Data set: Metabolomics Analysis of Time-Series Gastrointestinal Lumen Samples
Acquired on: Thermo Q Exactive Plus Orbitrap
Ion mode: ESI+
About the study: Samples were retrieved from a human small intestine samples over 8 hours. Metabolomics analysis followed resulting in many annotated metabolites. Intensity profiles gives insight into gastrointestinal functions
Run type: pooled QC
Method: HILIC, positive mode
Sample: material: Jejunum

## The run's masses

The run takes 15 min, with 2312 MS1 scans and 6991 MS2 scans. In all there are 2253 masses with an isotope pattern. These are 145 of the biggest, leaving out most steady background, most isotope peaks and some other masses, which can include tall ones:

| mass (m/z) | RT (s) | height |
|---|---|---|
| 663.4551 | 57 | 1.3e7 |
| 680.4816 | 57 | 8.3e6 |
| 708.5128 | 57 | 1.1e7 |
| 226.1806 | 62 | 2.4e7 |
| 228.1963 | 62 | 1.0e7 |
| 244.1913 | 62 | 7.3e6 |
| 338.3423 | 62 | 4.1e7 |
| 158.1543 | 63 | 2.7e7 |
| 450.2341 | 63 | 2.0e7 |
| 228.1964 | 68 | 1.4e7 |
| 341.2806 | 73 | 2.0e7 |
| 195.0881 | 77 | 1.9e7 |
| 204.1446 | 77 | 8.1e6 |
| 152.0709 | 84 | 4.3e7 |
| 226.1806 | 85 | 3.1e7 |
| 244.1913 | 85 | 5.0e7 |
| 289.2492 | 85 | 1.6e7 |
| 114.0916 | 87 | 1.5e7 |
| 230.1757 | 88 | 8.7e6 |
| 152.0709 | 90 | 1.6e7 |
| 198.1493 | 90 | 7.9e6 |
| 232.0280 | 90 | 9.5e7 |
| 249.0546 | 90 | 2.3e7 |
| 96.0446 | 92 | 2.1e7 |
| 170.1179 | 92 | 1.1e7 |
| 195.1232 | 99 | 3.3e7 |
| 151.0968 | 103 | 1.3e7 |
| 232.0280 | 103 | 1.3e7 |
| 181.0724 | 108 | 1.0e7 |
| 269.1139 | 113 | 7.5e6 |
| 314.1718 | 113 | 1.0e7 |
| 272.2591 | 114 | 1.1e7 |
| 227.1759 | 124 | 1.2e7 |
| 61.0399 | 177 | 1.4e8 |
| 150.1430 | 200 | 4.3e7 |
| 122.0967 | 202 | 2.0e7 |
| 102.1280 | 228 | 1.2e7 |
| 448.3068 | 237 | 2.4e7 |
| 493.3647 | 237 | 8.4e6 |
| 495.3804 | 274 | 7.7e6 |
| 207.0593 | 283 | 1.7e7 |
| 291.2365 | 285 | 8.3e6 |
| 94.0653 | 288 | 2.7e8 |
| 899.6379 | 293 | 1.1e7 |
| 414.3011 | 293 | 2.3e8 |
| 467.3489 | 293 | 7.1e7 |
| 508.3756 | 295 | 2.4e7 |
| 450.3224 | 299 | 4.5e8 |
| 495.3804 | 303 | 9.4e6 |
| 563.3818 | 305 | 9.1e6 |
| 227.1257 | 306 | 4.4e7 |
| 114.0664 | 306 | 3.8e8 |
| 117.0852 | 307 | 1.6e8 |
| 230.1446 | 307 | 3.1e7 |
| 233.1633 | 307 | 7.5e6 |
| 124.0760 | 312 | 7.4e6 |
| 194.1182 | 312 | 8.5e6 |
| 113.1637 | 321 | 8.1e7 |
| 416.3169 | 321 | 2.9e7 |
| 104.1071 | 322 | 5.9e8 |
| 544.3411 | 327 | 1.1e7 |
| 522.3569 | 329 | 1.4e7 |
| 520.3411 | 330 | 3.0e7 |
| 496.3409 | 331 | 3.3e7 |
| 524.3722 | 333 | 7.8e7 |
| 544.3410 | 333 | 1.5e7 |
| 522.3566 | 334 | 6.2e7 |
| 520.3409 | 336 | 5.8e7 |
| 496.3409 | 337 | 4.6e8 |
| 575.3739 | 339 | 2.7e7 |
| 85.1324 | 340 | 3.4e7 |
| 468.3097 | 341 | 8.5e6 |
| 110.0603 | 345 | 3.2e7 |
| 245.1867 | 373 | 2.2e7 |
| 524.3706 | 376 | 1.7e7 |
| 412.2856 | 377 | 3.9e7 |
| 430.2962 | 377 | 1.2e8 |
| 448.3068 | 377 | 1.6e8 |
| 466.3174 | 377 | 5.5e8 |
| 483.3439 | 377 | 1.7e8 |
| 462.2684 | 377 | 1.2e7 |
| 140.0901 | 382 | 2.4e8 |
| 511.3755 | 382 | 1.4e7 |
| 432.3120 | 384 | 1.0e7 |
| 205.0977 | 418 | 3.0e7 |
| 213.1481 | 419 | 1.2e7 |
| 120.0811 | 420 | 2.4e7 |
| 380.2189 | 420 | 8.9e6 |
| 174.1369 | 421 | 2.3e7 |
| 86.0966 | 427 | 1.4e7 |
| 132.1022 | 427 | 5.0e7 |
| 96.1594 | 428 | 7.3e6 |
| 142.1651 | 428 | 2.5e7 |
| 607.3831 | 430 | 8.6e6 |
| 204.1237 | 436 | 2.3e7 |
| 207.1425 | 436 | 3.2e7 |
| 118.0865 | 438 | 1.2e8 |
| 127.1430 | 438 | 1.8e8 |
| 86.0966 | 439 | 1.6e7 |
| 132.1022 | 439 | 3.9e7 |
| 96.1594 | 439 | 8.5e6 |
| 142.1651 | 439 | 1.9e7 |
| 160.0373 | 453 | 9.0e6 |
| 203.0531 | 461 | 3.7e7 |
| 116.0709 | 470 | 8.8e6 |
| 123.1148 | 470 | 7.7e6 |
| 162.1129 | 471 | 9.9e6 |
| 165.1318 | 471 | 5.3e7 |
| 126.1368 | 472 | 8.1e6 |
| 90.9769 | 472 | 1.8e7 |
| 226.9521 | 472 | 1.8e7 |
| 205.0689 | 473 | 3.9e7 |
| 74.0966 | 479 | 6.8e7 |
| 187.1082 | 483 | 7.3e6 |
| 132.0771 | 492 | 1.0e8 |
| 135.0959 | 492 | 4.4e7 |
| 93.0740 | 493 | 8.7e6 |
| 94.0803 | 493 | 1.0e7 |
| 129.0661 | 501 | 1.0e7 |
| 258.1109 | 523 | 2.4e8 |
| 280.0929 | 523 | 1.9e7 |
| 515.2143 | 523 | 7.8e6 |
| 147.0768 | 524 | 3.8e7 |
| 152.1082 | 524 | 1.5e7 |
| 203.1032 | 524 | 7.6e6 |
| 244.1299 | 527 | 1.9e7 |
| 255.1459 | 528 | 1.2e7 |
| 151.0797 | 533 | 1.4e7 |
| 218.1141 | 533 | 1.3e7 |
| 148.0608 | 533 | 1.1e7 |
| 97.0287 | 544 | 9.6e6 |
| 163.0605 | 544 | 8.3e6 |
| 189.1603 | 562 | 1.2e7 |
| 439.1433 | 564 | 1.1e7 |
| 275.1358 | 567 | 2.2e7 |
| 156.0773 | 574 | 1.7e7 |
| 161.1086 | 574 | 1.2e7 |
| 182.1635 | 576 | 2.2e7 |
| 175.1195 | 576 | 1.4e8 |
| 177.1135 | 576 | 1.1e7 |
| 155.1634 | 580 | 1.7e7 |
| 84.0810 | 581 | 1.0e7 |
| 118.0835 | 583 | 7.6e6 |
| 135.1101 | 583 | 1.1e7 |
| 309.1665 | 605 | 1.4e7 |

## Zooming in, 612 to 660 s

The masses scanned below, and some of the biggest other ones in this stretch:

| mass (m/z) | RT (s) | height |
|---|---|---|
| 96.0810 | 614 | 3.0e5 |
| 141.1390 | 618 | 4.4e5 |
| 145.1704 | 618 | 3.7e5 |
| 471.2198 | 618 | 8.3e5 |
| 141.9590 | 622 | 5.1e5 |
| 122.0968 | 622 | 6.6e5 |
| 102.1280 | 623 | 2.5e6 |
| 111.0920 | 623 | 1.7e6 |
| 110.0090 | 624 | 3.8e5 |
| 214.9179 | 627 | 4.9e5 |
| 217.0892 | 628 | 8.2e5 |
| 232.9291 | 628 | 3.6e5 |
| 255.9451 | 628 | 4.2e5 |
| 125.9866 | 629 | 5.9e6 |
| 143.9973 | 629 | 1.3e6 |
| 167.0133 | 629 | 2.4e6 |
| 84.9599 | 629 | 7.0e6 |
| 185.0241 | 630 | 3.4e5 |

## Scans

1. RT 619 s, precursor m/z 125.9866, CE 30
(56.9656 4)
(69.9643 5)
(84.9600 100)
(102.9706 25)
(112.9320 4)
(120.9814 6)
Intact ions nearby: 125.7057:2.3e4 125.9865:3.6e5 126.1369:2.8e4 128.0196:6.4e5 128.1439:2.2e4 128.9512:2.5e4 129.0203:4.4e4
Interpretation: Reads as calcium adduct ion (CaC3H4NO2+). (p = 0.65)

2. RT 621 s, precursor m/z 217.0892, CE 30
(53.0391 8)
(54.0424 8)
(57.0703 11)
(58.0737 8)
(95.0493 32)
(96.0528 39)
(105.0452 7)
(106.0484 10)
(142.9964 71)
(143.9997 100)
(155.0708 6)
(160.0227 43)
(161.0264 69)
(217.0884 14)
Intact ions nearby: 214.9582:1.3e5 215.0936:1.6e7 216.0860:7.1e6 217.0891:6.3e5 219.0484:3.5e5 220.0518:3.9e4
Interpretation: Reads as magnesium adduct ion (MgC4H16N3O4Na+). (p = 0.55)

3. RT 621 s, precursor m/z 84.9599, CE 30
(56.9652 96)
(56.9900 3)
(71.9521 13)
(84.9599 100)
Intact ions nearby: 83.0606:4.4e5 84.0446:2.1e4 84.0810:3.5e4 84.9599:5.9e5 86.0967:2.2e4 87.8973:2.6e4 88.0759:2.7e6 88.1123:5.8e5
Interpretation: Likely inorganic or metal-containing ion. A better scan would help confirm this. (p = 0.78)

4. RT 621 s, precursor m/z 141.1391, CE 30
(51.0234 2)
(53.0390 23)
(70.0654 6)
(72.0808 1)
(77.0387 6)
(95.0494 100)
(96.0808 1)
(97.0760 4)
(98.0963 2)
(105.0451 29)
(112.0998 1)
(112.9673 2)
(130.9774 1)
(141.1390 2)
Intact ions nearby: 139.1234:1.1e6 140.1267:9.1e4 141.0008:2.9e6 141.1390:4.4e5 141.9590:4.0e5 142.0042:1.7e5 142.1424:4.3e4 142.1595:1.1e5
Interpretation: Likely formula C8H16N2 ([M+H]+, ion C8H17N2+). Much of the strong signal is not assigned to this ion. The spectrum may be mixed.

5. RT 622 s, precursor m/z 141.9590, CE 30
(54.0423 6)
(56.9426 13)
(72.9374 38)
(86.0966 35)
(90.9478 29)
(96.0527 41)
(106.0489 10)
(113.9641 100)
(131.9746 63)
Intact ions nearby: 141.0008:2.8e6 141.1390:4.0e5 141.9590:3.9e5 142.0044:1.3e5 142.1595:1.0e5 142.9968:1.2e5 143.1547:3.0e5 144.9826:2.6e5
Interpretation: Likely inorganic or metal-containing ion. (p = 0.80)

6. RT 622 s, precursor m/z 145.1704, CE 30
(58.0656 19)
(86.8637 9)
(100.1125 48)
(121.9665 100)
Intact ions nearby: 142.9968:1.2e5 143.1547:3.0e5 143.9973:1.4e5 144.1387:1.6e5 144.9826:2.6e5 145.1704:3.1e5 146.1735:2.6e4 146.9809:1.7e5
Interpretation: Best ion formula, uncertain: C8H21N2+. Much of the strong signal is not assigned to this ion.

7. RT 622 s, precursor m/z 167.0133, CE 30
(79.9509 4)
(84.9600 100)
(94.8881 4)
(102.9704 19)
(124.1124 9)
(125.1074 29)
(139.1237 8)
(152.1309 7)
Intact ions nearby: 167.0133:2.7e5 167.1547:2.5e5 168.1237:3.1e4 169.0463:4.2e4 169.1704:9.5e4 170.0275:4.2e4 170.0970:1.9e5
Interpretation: Likely inorganic or metal-containing ion. A better scan would help confirm this. (p = 0.78)

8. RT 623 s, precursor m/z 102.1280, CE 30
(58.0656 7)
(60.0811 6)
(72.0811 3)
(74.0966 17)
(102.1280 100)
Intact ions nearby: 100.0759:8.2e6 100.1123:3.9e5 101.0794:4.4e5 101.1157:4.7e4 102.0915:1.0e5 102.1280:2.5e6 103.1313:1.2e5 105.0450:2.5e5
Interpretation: [M+H]+ of C6H15N; best candidate, uncertain: Triethylamine, CCN(CC)CC. (p = 0.59). Likely class: Organonitrogen compounds.
Possible structures for C6H15N [M+H]+ (probability): 59% Triethylamine, CCN(CC)CC; 41% other

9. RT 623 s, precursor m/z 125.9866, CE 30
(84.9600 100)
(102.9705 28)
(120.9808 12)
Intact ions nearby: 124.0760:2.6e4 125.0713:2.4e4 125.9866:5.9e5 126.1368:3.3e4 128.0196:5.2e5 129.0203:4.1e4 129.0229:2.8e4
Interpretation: Reads as calcium adduct ion (CaC3H4NO2+). (p = 0.65)

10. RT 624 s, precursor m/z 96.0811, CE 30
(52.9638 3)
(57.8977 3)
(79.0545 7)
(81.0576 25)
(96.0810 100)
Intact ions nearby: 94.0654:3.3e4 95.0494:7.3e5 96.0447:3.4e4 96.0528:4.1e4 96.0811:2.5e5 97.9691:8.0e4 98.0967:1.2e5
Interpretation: Likely formula C6H9N ([M+H]+, ion C6H10N+). (p = 0.85).
Possible structures for C6H9N [M+H]+ (probability): 21% 2,5-Dimethyl-1H-pyrrole, Cc1ccc(C)[nH]1; 8% 2,4-dimethyl-1H-pyrrole, Cc1c[nH]c(C)c1; 3% 2,3-dimethyl-1H-pyrrole, Cc1cc[nH]c1C; 68% other

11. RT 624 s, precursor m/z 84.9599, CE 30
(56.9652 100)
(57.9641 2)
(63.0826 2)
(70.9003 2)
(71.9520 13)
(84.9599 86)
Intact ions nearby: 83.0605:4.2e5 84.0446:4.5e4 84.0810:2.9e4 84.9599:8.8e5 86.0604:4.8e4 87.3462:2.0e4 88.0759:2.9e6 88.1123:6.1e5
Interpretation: Likely inorganic or metal-containing ion. A better scan would help confirm this. (p = 0.78)

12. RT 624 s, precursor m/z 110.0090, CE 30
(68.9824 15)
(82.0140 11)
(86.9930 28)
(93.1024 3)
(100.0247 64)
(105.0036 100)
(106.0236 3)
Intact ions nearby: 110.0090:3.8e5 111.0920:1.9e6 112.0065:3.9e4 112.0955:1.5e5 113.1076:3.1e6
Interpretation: Reads as magnesium adduct ion (MgC3H4NO2+). (p = 0.97)

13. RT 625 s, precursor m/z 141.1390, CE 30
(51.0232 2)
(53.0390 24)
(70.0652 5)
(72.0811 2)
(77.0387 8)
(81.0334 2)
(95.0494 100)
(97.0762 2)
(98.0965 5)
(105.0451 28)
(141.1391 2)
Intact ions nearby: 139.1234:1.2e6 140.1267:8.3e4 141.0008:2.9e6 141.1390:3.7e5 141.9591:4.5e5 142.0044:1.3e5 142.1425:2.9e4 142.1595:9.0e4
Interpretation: Likely formula C8H16N2 ([M+H]+, ion C8H17N2+). Much of the strong signal is not assigned to this ion. The spectrum may be mixed.

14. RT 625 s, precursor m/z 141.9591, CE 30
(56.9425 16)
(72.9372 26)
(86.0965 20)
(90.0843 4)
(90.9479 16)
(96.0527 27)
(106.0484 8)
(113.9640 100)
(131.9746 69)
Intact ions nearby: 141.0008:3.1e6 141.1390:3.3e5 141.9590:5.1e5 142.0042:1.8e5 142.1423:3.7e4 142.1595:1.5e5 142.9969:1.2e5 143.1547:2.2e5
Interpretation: Likely inorganic or metal-containing ion. (p = 0.80)

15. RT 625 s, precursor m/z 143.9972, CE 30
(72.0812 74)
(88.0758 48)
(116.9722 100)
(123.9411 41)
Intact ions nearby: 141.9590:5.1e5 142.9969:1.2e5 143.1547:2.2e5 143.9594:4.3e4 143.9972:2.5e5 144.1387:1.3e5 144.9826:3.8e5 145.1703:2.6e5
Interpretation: Likely inorganic or metal-containing ion. A better scan would help confirm this. (p = 0.78)

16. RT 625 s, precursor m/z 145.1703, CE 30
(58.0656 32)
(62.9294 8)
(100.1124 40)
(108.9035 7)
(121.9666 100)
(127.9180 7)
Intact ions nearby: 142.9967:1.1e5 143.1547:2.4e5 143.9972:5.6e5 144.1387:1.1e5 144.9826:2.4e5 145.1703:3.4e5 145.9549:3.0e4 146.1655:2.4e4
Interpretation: Likely formula C8H20N2 ([M+H]+, ion C8H21N2+). Much of the strong signal is not assigned to this ion.

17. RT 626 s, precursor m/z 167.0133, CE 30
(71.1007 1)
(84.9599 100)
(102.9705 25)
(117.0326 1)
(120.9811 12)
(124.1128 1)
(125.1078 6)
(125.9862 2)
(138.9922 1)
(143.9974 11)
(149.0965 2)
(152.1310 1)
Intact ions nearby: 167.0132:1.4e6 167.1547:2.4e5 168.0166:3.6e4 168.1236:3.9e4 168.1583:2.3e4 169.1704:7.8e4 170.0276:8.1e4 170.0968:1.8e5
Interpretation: Likely inorganic or metal-containing ion. (p = 0.80)

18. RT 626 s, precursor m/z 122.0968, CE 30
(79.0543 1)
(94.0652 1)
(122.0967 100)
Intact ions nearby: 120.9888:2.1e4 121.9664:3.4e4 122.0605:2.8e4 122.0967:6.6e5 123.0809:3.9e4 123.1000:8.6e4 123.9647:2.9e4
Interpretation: Likely formula C8H11N ([M+H]+, ion C8H12N+). A better scan would help confirm this. (p = 0.89).
Possible structures for C8H11N [M+H]+ (probability): 33% 5-Ethyl-2-methylpyridine, CCc1ccc(C)nc1; 8% 4-ethylaniline, CCc1ccc(N)cc1; 7% 2,4,6-Trimethylpyridine, Cc1cc(C)nc(C)c1; 52% other

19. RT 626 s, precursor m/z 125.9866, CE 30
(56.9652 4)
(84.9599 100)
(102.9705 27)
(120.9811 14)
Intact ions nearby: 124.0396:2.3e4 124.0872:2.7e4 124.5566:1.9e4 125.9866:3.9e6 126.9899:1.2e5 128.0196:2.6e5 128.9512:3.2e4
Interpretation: Reads as calcium adduct ion (CaC3H4NO2+). (p = 0.65)

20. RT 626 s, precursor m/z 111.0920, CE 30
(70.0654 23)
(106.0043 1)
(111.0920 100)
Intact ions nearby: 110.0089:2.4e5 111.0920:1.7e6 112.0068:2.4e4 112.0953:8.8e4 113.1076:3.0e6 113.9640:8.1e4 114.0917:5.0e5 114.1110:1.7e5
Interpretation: The ion is C6H11N2+. A better scan would help confirm this. (p = 0.96)

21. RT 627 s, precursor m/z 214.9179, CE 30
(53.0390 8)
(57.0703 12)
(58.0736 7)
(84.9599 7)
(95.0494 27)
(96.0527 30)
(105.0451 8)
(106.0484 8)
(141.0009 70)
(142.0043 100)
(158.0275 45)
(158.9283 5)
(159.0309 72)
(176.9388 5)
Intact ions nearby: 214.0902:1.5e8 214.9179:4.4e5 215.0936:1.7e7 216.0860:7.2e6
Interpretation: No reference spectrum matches. No formula scored well. The spectrum may be mixed.

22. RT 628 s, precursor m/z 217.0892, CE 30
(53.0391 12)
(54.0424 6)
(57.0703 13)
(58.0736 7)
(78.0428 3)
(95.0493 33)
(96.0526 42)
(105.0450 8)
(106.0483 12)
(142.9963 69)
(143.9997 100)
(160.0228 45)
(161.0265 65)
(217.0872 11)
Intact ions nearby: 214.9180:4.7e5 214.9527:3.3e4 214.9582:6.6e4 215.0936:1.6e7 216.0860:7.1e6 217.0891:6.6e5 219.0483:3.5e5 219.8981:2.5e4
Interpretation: Reads as magnesium adduct ion (MgC4H16N3O4Na+). (p = 0.55)

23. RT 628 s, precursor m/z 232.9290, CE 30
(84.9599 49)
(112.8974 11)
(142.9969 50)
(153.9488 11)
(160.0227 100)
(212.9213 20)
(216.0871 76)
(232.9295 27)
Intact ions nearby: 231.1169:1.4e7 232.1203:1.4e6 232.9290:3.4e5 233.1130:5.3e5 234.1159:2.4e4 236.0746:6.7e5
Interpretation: Likely inorganic or metal-containing ion. A better scan would help confirm this. (p = 0.78) The spectrum may be mixed.

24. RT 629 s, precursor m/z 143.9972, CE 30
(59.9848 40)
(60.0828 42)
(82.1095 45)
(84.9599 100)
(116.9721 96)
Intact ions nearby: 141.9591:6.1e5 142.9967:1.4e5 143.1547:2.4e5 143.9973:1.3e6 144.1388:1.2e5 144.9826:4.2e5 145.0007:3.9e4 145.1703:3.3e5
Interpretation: Likely inorganic or metal-containing ion. (p = 0.65)

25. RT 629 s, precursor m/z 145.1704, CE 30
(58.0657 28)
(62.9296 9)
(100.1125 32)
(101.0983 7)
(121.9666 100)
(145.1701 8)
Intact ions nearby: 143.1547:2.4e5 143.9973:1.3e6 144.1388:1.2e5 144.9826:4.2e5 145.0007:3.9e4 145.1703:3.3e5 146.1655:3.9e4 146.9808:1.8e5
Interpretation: Best ion formula, uncertain: C8H21N2+. Much of the strong signal is not assigned to this ion. The spectrum may be mixed.

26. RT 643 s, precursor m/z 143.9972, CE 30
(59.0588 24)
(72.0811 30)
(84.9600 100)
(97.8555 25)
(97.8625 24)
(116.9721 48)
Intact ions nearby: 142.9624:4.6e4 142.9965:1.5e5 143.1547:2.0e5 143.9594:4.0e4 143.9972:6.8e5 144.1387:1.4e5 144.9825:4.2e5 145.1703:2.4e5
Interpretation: Likely inorganic or metal-containing ion. (p = 0.65)

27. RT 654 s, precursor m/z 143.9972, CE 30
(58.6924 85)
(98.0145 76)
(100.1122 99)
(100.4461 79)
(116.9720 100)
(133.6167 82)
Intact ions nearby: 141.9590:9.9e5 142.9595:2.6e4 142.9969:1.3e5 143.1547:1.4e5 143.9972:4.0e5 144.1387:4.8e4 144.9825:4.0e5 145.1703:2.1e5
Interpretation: Likely inorganic or metal-containing ion. A better scan would help confirm this. (p = 0.78)

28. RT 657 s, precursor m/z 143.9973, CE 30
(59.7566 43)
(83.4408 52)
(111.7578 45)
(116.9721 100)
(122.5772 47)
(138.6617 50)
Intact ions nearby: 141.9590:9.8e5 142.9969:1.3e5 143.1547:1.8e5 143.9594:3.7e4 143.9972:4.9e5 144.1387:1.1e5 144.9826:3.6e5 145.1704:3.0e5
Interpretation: Likely inorganic or metal-containing ion. A better scan would help confirm this. (p = 0.78)

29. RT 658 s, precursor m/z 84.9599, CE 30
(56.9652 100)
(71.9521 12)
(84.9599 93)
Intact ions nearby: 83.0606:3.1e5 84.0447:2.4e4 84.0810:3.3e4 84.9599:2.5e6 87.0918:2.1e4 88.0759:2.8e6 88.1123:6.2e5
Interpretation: Likely inorganic or metal-containing ion. A better scan would help confirm this. (p = 0.78)

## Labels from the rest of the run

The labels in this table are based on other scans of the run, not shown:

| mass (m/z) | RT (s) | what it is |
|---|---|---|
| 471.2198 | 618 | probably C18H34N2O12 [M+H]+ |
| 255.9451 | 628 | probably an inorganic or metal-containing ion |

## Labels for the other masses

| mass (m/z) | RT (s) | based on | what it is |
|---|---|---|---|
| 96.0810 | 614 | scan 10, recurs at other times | probably C6H9N [M+H]+ (perhaps background, or a peak's tail) |
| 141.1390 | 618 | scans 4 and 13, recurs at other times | probably C8H16N2 [M+H]+ (the spectrum may be mixed) (perhaps background, or a peak's tail) |
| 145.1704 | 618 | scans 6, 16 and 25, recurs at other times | probably C8H20N2 [M+H]+ (the spectrum may be mixed) (perhaps background, or a peak's tail) |
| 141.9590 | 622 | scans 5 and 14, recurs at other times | probably an inorganic or metal-containing ion (perhaps background, or a peak's tail) |
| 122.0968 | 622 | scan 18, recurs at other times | probably C8H11N [M+H]+ (perhaps background, or a peak's tail) |
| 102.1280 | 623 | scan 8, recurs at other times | tentatively Triethylamine, C6H15N [M+H]+, usually a lab contaminant (perhaps background, or a peak's tail) |
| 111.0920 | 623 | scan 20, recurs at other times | probably C6H11N2+ (perhaps background, or a peak's tail) |
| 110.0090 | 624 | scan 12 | probably a magnesium adduct ion |
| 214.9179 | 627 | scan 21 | unassigned |
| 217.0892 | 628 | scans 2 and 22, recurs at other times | probably a magnesium adduct ion (perhaps background, or a peak's tail) |
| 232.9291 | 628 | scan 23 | probably an inorganic or metal-containing ion |
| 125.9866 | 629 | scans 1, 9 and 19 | probably a calcium adduct ion |
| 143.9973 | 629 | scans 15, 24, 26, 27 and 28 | probably an inorganic or metal-containing ion |
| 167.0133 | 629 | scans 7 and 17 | probably an inorganic or metal-containing ion |
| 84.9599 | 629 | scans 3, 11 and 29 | probably an inorganic or metal-containing ion |
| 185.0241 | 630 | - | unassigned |